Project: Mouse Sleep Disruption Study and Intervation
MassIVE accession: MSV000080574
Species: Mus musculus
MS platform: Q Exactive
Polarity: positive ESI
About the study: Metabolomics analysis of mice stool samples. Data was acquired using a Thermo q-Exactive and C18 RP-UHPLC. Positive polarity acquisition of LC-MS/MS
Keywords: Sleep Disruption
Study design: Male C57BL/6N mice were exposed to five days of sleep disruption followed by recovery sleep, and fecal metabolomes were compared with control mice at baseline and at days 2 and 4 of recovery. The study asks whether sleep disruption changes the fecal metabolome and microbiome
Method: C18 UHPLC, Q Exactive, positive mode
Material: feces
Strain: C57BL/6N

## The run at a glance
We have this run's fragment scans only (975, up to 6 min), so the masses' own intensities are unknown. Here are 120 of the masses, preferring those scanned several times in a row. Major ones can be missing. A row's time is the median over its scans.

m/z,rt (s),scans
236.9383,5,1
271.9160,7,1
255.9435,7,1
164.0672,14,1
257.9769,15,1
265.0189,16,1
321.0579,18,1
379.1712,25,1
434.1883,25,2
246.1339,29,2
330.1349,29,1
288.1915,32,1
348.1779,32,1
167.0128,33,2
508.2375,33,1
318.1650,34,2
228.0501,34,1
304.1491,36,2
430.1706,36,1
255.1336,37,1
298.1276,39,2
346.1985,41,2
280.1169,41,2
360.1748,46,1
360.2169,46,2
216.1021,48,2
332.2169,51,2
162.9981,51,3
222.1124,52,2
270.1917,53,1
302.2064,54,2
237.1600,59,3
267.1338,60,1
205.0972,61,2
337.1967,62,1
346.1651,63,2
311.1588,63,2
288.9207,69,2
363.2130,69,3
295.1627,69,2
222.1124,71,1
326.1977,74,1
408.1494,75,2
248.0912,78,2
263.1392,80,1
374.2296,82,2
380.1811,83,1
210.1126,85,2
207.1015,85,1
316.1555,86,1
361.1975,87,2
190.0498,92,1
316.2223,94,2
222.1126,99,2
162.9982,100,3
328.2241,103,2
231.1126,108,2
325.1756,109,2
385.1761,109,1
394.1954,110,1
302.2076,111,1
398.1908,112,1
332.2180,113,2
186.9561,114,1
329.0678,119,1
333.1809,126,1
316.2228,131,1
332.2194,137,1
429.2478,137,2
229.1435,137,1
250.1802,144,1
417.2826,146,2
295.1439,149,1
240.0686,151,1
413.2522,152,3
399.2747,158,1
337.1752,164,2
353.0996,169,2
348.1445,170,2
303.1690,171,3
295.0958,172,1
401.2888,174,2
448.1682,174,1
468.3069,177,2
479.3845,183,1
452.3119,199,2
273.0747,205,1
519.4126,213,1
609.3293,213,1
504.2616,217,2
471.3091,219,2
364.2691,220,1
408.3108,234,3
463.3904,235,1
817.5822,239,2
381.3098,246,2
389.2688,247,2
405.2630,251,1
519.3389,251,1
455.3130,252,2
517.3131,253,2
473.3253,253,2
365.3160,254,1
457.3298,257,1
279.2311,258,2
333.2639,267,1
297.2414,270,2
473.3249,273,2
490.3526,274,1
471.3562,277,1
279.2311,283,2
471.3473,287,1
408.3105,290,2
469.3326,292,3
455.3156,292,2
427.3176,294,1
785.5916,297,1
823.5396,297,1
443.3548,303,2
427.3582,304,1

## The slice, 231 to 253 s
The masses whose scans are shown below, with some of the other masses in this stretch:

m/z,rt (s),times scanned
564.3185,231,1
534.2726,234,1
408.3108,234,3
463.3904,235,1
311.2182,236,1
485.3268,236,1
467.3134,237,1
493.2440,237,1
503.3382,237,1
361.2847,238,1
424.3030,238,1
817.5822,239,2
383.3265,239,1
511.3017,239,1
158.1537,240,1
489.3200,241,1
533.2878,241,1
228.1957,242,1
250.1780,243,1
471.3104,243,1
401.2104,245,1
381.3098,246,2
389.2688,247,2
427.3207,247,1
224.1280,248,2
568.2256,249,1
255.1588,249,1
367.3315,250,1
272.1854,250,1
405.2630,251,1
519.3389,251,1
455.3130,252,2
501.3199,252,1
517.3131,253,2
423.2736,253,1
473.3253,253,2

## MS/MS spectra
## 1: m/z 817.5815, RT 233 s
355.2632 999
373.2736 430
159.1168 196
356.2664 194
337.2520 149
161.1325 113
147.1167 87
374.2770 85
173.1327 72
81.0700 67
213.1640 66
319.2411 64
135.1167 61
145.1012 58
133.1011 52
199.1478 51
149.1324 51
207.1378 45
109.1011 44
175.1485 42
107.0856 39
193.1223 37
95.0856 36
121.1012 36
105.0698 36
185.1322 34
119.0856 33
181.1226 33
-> Ion formula C48H81O10+; adduct and structure open. Likely class: Steroids and steroid derivatives.
Annotated peaks:
81.0700 C6H9+
109.1011 C8H13+
133.1011 C10H13+
135.1167 C10H15+
145.1012 C11H13+
147.1167 C11H15+
149.1324 C11H17+
159.1168 C12H15+
161.1325 C12H17+
173.1327 C13H17+
175.1485 C13H19+
199.1478 C15H19+
207.1378 C13H19O2+
213.1640 C16H21+
319.2411 C24H31+
337.2520 C24H33O+
355.2632 C24H35O2+
373.2736 C24H37O3+

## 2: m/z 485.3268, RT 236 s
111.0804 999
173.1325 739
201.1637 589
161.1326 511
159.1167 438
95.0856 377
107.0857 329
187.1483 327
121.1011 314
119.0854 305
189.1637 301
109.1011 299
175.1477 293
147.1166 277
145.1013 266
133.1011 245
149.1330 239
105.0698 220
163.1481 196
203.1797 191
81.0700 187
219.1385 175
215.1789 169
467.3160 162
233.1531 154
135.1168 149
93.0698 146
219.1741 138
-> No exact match. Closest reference: Asiatic Acid, CC1CCC2(C(=O)O)CCC3(C)C(=CCC4C5(C)CC(O)C(O)C(C)(CO)C5CCC43C)C2C1C ([M+H-H2O]+ 471.3469), shifted by +13.9793 (+O -H2). That gives C30H45O5+. The formula is firmer than the structure.
Annotated peaks:
81.0700 C6H9+
93.0698 C7H9+
95.0856 C7H11+
105.0698 C8H9+
107.0857 C8H11+
109.1011 C8H13+
119.0854 C9H11+
121.1011 C9H13+
133.1011 C10H13+
135.1168 C10H15+
145.1013 C11H13+
147.1166 C11H15+
149.1330 C11H17+
159.1167 C12H15+
161.1326 C12H17+
163.1481 C12H19+
173.1325 C13H17+
175.1477 C13H19+
187.1483 C14H19+
189.1637 C14H21+
201.1637 C15H21+
203.1797 C15H23+
215.1789 C16H23+
219.1385 C14H19O2+
219.1741 C15H23O+
233.1531 C15H21O2+
467.3160 C30H43O4+ loss of H2O

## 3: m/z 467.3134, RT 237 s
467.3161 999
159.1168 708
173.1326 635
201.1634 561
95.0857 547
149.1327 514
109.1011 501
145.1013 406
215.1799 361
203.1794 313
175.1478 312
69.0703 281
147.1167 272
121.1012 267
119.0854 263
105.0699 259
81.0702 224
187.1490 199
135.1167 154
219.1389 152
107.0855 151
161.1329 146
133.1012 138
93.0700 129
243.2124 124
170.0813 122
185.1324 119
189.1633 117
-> Ion formula C30H43O4+; adduct and structure open.
Annotated peaks:
69.0703 C5H9+
81.0702 C6H9+
93.0700 C7H9+
95.0857 C7H11+
105.0699 C8H9+
107.0855 C8H11+
109.1011 C8H13+
119.0854 C9H11+
121.1012 C9H13+
133.1012 C10H13+
135.1167 C10H15+
145.1013 C11H13+
147.1167 C11H15+
149.1327 C11H17+
159.1168 C12H15+
161.1329 C12H17+
173.1326 C13H17+
175.1478 C13H19+
185.1324 C14H17+
187.1490 C14H19+
189.1633 C14H21+
201.1634 C15H21+
203.1794 C15H23+
215.1799 C16H23+
219.1389 C14H19O2+
467.3161 C30H43O4+ (precursor)

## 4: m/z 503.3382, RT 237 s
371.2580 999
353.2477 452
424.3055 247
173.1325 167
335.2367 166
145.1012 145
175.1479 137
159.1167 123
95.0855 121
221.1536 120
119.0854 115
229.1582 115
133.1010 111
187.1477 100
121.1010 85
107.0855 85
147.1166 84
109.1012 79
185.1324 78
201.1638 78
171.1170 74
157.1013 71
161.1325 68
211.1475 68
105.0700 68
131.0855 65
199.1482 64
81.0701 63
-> Ion formula C30H47O6+; adduct and structure open.
Annotated peaks:
81.0701 C6H9+
95.0855 C7H11+
105.0700 C8H9+
107.0855 C8H11+
109.1012 C8H13+
119.0854 C9H11+
121.1010 C9H13+
131.0855 C10H11+
133.1010 C10H13+
145.1012 C11H13+
147.1166 C11H15+
157.1013 C12H13+
159.1167 C12H15+
161.1325 C12H17+
171.1170 C13H15+
173.1325 C13H17+
175.1479 C13H19+
185.1324 C14H17+
187.1477 C14H19+
199.1482 C15H19+
201.1638 C15H21+
211.1475 C16H19+
221.1536 C14H21O2+
229.1582 C16H21O+
353.2477 C24H33O2+
371.2580 C24H35O3+

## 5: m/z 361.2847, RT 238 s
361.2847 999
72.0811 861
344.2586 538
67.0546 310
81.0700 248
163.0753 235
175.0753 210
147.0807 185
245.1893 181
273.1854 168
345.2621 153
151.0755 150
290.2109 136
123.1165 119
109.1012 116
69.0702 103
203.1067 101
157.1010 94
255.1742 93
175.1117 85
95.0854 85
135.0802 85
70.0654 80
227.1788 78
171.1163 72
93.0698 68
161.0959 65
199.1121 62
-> Ion formula C22H37N2O2+; adduct and structure open.
Annotated peaks:
67.0546 C5H7+
69.0702 C5H9+
70.0654 C4H8N+
72.0811 C4H10N+
81.0700 C6H9+
93.0698 C7H9+
95.0854 C7H11+
109.1012 C8H13+
123.1165 C9H15+
135.0802 C9H11O+
147.0807 C10H11O+
151.0755 C9H11O2+
157.1010 C12H13+
161.0959 C11H13O+
163.0753 C10H11O2+
171.1163 C13H15+
175.0753 C11H11O2+
175.1117 C12H15O+
203.1067 C13H15O2+
227.1788 C17H23+
245.1893 C17H25O+
273.1854 C18H25O2+ loss of C4H12N2
290.2109 C18H28NO2+ loss of C4H9N
344.2586 C22H34NO2+ loss of NH3
361.2847 C22H37N2O2+ (precursor)

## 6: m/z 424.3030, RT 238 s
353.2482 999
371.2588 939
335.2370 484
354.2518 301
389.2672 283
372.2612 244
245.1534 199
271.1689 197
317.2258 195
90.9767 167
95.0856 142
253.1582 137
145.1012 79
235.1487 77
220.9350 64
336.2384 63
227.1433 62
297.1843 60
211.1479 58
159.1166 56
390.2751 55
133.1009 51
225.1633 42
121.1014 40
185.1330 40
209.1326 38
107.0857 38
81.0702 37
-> Likely 3-Dehydrocholic acid, CC(CCC(=O)O)C1CCC2C3C(O)CC4CC(=O)CCC4(C)C3CC(O)C12C or a close isomer (C24H38O5, [M+NH4]+). Likely class: Steroids and steroid derivatives.
Annotated peaks:
95.0856 C7H11+
121.1014 C9H13+
133.1009 C10H13+
145.1012 C11H13+
159.1166 C12H15+
185.1330 C14H17+
211.1479 C16H19+
225.1633 C17H21+
227.1433 C16H19O+
335.2370 C24H31O+
353.2482 C24H33O2+
371.2588 C24H35O3+ loss of 2 H2O + NH3
389.2672 C24H37O4+ loss of H2O + NH3
Candidates for C24H38O5 [M+NH4]+, with the chance of each:
3-Dehydrocholic acid, CC(CCC(=O)O)C1CCC2C3C(O)CC4CC(=O)CCC4(C)C3CC(O)C12C 0.38
none of these 0.62

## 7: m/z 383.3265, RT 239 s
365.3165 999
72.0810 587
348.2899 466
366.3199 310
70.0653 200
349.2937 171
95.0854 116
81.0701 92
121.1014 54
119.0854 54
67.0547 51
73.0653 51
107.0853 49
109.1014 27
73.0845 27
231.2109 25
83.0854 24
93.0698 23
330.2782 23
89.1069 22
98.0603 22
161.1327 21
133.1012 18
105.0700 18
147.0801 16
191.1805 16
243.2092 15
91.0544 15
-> Likely formula C22H42N2O3 ([M+H]+, ion C22H43N2O3+).
Annotated peaks:
67.0547 C5H7+
70.0653 C4H8N+
72.0810 C4H10N+
73.0653 C4H9O+
81.0701 C6H9+
95.0854 C7H11+
107.0853 C8H11+
119.0854 C9H11+
121.1014 C9H13+
348.2899 C22H38NO2+ loss of H2O + NH3
365.3165 C22H41N2O2+ loss of H2O

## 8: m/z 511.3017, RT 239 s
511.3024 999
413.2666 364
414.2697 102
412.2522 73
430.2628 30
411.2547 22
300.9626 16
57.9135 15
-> Likely formula C29H44O6 ([M+Na]+, ion C29H44NaO6+). Another ion of the same compound would help confirm this.
Annotated peaks:
411.2547 C26H35O4+
511.3024 C29H44NaO6+ (precursor)

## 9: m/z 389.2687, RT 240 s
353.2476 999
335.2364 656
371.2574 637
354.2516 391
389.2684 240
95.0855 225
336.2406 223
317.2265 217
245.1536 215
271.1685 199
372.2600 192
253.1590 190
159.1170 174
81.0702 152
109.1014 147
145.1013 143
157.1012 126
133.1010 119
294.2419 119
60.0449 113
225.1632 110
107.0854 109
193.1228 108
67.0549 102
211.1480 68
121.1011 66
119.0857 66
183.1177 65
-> Ion formula C24H37O4+; adduct and structure open. Likely class: Steroids and steroid derivatives.
Annotated peaks:
67.0549 C5H7+
81.0702 C6H9+
95.0855 C7H11+
107.0854 C8H11+
109.1014 C8H13+
119.0857 C9H11+
121.1011 C9H13+
133.1010 C10H13+
145.1013 C11H13+
157.1012 C12H13+
159.1170 C12H15+
183.1177 C14H15+
193.1228 C12H17O2+
211.1480 C16H19+
225.1632 C17H21+
245.1536 C16H21O2+
271.1685 C18H23O2+
317.2265 C24H29+
335.2364 C24H31O+ loss of 3 H2O
353.2476 C24H33O2+ loss of 2 H2O
371.2574 C24H35O3+ loss of H2O
389.2684 C24H37O4+ (precursor)

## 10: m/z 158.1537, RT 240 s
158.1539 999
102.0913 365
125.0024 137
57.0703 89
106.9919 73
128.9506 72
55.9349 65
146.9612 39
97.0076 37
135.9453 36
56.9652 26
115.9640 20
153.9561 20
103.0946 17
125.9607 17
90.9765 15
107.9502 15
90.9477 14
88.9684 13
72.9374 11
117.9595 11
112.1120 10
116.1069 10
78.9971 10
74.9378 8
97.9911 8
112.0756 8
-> Likely formula C9H19NO ([M+H]+, ion C9H20NO+).
Annotated peaks:
57.0703 C4H9+
102.0913 C5H12NO+ loss of C4H8
158.1539 C9H20NO+ (precursor)
Candidates for C9H19NO [M+H]+, with the chance of each:
3-methyl-N-(2-methylpropyl)butanamide, CC(C)CNC(=O)CC(C)C 0.06
N-(2-methylpropyl)pentanamide, CCCCC(=O)NCC(C)C 0.06
N,N-dibutylformamide, CCCCN(C=O)CCCC 0.05
none of these 0.83

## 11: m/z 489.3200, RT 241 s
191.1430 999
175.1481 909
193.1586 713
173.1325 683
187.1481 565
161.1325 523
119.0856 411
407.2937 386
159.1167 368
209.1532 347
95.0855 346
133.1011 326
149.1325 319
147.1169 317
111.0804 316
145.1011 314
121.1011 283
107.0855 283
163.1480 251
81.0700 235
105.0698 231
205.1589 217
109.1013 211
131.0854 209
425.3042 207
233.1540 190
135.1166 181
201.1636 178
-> Appears at about the same time as scan 8, and together they fit one molecule, C29H44O6, as [M+Na]+ there and [M+H]+ here. So this ion is probably C29H45O6+.
Annotated peaks:
81.0700 C6H9+
95.0855 C7H11+
105.0698 C8H9+
107.0855 C8H11+
109.1013 C8H13+
111.0804 C7H11O+
119.0856 C9H11+
121.1011 C9H13+
131.0854 C10H11+
133.1011 C10H13+
135.1166 C10H15+
145.1011 C11H13+
147.1169 C11H15+
149.1325 C11H17+
159.1167 C12H15+
161.1325 C12H17+
163.1480 C12H19+
173.1325 C13H17+
175.1481 C13H19+
187.1481 C14H19+
191.1430 C13H19O+
193.1586 C13H21O+
201.1636 C15H21+
205.1589 C14H21O+
209.1532 C13H21O2+
233.1540 C15H21O2+
407.2937 C28H39O2+
425.3042 C28H41O3+ loss of CH2O2 + H2O
Candidates for C29H44O6 [M+H]+, with the chance of each:
CC1(C)CCC2(C(=O)O)CCC3=C(CCC4C3(C)CCC3C4(C)CC(O)C(O)C3(C)C(=O)O)C2C1 0.16
none of these 0.84

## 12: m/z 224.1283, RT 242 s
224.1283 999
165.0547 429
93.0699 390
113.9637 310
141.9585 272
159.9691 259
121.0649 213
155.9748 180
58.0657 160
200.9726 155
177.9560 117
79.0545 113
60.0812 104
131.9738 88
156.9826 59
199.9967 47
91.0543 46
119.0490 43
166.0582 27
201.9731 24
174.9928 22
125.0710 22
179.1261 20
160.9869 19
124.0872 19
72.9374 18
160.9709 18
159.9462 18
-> Ion formula C12H18NO3+; adduct and structure open.

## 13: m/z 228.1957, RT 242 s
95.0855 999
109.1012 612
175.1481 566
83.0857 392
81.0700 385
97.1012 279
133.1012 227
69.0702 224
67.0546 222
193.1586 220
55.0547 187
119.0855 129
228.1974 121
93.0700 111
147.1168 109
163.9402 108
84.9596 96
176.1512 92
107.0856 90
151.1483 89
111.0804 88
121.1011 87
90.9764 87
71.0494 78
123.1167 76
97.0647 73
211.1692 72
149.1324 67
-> Ion formula C13H26NO2+; adduct and structure open. Likely class: Fatty Acyls.
Annotated peaks:
55.0547 C4H7+
67.0546 C5H7+
69.0702 C5H9+
71.0494 C4H7O+
81.0700 C6H9+
83.0857 C6H11+
93.0700 C7H9+
95.0855 C7H11+
97.0647 C6H9O+
97.1012 C7H13+
107.0856 C8H11+
109.1012 C8H13+
111.0804 C7H11O+
119.0855 C9H11+
121.1011 C9H13+
123.1167 C9H15+
133.1012 C10H13+
147.1168 C11H15+
149.1324 C11H17+
151.1483 C11H19+ loss of C2H7NO2
175.1481 C13H19+ loss of 2 H2O + NH3
193.1586 C13H21O+ loss of H2O + NH3
211.1692 C13H23O2+ loss of NH3
228.1974 C13H26NO2+ (precursor)

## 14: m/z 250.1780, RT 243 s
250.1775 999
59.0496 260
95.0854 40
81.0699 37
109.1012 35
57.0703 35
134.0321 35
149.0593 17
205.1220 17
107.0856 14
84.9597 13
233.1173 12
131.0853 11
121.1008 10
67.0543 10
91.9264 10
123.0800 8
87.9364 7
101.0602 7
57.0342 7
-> [M+Na]+ of C13H25NO2; a weak lead is 13-aminotridec-8-enoic acid, NCCCCC=CCCCCCCC(=O)O or something close to it. Likely class: Fatty Acyls. Another ion of the same compound would help confirm this.
Annotated peaks:
57.0703 C4H9+
59.0496 C3H7O+
81.0699 C6H9+
95.0854 C7H11+
107.0856 C8H11+
109.1012 C8H13+
131.0853 C10H11+
250.1775 C13H25NNaO2+ (precursor)

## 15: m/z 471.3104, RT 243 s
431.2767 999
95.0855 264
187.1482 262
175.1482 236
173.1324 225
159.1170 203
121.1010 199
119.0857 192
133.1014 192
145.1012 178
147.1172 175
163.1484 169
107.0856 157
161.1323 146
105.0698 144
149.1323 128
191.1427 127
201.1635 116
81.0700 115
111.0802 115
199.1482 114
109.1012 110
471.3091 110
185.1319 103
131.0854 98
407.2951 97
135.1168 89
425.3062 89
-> Likely formula C29H42O5 ([M+H]+, ion C29H43O5+). A better scan would help confirm this.
Annotated peaks:
81.0700 C6H9+
95.0855 C7H11+
105.0698 C8H9+
107.0856 C8H11+
109.1012 C8H13+
111.0802 C7H11O+
119.0857 C9H11+
121.1010 C9H13+
131.0854 C10H11+
133.1014 C10H13+
135.1168 C10H15+
145.1012 C11H13+
147.1172 C11H15+
149.1323 C11H17+
159.1170 C12H15+
161.1323 C12H17+
163.1484 C12H19+
173.1324 C13H17+
175.1482 C13H19+
185.1319 C14H17+
187.1482 C14H19+
191.1427 C13H19O+
199.1482 C15H19+
201.1635 C15H21+
407.2951 C28H39O2+ loss of CH2O2 + H2O
425.3062 C28H41O3+ loss of CH2O2
431.2767 C26H39O5+ loss of C3H4
471.3091 C29H43O5+ (precursor)

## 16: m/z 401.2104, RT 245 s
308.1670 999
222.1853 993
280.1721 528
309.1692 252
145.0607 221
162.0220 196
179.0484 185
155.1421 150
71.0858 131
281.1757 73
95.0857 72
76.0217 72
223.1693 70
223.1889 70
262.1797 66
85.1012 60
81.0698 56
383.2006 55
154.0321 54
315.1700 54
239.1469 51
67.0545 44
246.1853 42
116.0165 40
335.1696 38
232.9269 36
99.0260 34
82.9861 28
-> Likely formula C19H32N2O5S ([M+H]+, ion C19H33N2O5S+). Likely class: Carboxylic acids and derivatives.
Annotated peaks:
67.0545 C5H7+
71.0858 C5H11+
76.0217 C2H6NS+
81.0698 C6H9+
85.1012 C6H13+
95.0857 C7H11+
145.0607 C5H9N2O3+
154.0321 C7H8NOS+
155.1421 C10H19O+
162.0220 C5H8NO3S+
222.1853 C14H24NO+
223.1693 C14H23O2+
239.1469 C14H23OS+
246.1853 C16H24NO+
262.1797 C16H24NO2+
280.1721 C16H26NOS+
308.1670 C17H26NO2S+ loss of C2H7NO3
315.1700 C18H23N2O3+
383.2006 C19H31N2O4S+ loss of H2O

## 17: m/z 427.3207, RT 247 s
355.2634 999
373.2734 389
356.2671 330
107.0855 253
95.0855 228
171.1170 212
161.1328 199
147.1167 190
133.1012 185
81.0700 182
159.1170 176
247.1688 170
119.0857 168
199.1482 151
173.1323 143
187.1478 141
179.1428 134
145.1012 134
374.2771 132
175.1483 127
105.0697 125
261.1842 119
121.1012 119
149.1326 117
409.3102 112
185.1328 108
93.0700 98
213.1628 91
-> Ion formula C28H43O3+; adduct and structure open. A better scan would help confirm this.
Annotated peaks:
81.0700 C6H9+
93.0700 C7H9+
95.0855 C7H11+
105.0697 C8H9+
107.0855 C8H11+
119.0857 C9H11+
121.1012 C9H13+
133.1012 C10H13+
145.1012 C11H13+
147.1167 C11H15+
149.1326 C11H17+
159.1170 C12H15+
161.1328 C12H17+
171.1170 C13H15+
173.1323 C13H17+
175.1483 C13H19+
179.1428 C12H19O+
185.1328 C14H17+
187.1478 C14H19+
199.1482 C15H19+
213.1628 C16H21+
247.1688 C16H23O2+
261.1842 C17H25O2+
355.2634 C24H35O2+ loss of C4H8O
373.2734 C24H37O3+ loss of C4H6
409.3102 C28H41O2+ loss of H2O

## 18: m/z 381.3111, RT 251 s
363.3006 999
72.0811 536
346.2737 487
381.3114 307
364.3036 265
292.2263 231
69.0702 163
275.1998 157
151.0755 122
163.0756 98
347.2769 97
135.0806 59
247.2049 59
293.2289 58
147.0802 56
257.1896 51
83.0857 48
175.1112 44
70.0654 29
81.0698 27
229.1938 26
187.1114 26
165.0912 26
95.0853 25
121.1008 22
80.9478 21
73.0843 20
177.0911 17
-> Likely formula C22H40N2O3 ([M+H]+, ion C22H41N2O3+).
Annotated peaks:
69.0702 C5H9+
72.0811 C4H10N+
83.0857 C6H11+
135.0806 C9H11O+
147.0802 C10H11O+
151.0755 C9H11O2+
163.0756 C10H11O2+
175.1112 C12H15O+
247.2049 C17H27O+
292.2263 C18H30NO2+ loss of C4H11NO
346.2737 C22H36NO2+ loss of H2O + NH3
363.3006 C22H39N2O2+ loss of H2O
381.3114 C22H41N2O3+ (precursor)

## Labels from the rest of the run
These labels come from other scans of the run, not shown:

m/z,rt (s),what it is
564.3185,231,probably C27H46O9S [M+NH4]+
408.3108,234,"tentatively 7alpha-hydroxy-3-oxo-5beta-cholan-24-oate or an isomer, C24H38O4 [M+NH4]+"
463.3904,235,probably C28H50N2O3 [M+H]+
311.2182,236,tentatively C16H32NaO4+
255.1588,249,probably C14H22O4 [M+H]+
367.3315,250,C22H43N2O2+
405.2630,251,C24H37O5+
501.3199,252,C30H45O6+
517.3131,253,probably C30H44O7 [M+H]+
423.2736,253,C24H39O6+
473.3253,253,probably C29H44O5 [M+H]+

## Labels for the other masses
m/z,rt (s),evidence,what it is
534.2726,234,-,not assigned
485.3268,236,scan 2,C30H45O5+
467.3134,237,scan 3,C30H43O4+
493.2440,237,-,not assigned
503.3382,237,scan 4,C30H47O6+
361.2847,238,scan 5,C22H37N2O2+
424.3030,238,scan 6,"likely 3-Dehydrocholic acid or an isomer, C24H38O5 [M+NH4]+"
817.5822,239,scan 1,C48H81O10+
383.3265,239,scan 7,probably C22H42N2O3 [M+H]+
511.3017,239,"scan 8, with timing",probably [M+Na]+ of the molecule that gives 489.3200 (C29H44O6)
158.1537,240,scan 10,probably C9H19NO [M+H]+
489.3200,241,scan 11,probably C29H44O6 [M+H]+
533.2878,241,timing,probably [M+2Na-H]+ of the molecule that gives 489.3200 (C29H44O6)
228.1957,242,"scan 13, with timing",probably [M+H]+ of the molecule that gives 250.1780 (tentatively 13-aminotridec-8-enoic acid or an isomer)
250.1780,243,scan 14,"tentatively 13-aminotridec-8-enoic acid or an isomer, C13H25NO2 [M+Na]+"
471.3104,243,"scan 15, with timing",probably [M+H-H2O]+ of the molecule that gives 489.3200 (C29H44O6)
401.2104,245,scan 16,probably C19H32N2O5S [M+H]+
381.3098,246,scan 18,probably C22H40N2O3 [M+H]+
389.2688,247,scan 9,C24H37O4+
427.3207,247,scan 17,probably C28H43O3+
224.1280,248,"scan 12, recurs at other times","probably C12H18NO3+ (perhaps background, or a peak's tail)"
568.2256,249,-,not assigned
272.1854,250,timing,probably [M+NH4]+ of the molecule that gives 255.1588 (C14H22O4)
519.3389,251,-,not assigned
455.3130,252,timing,probably [M+H-H2O]+ of the molecule that gives 473.3253 (C29H44O5)

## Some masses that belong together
- At 241 s, 4 masses probably come from one molecule, C29H44O6: 489.3200 [M+H]+, 511.3017 [M+Na]+, 471.3104 [M+H-H2O]+ and 533.2878 [M+2Na-H]+.
- At 243 s, 2 masses probably come from one molecule, tentatively 13-aminotridec-8-enoic acid or an isomer (C13H25NO2): 250.1780 [M+Na]+ and 228.1957 [M+H]+.
- At 249 s, 2 masses probably come from one molecule, C14H22O4: 255.1588 [M+H]+ and 272.1854 [M+NH4]+.
- At 253 s, 2 masses probably come from one molecule, C29H44O5: 473.3253 [M+H]+ and 455.3130 [M+H-H2O]+.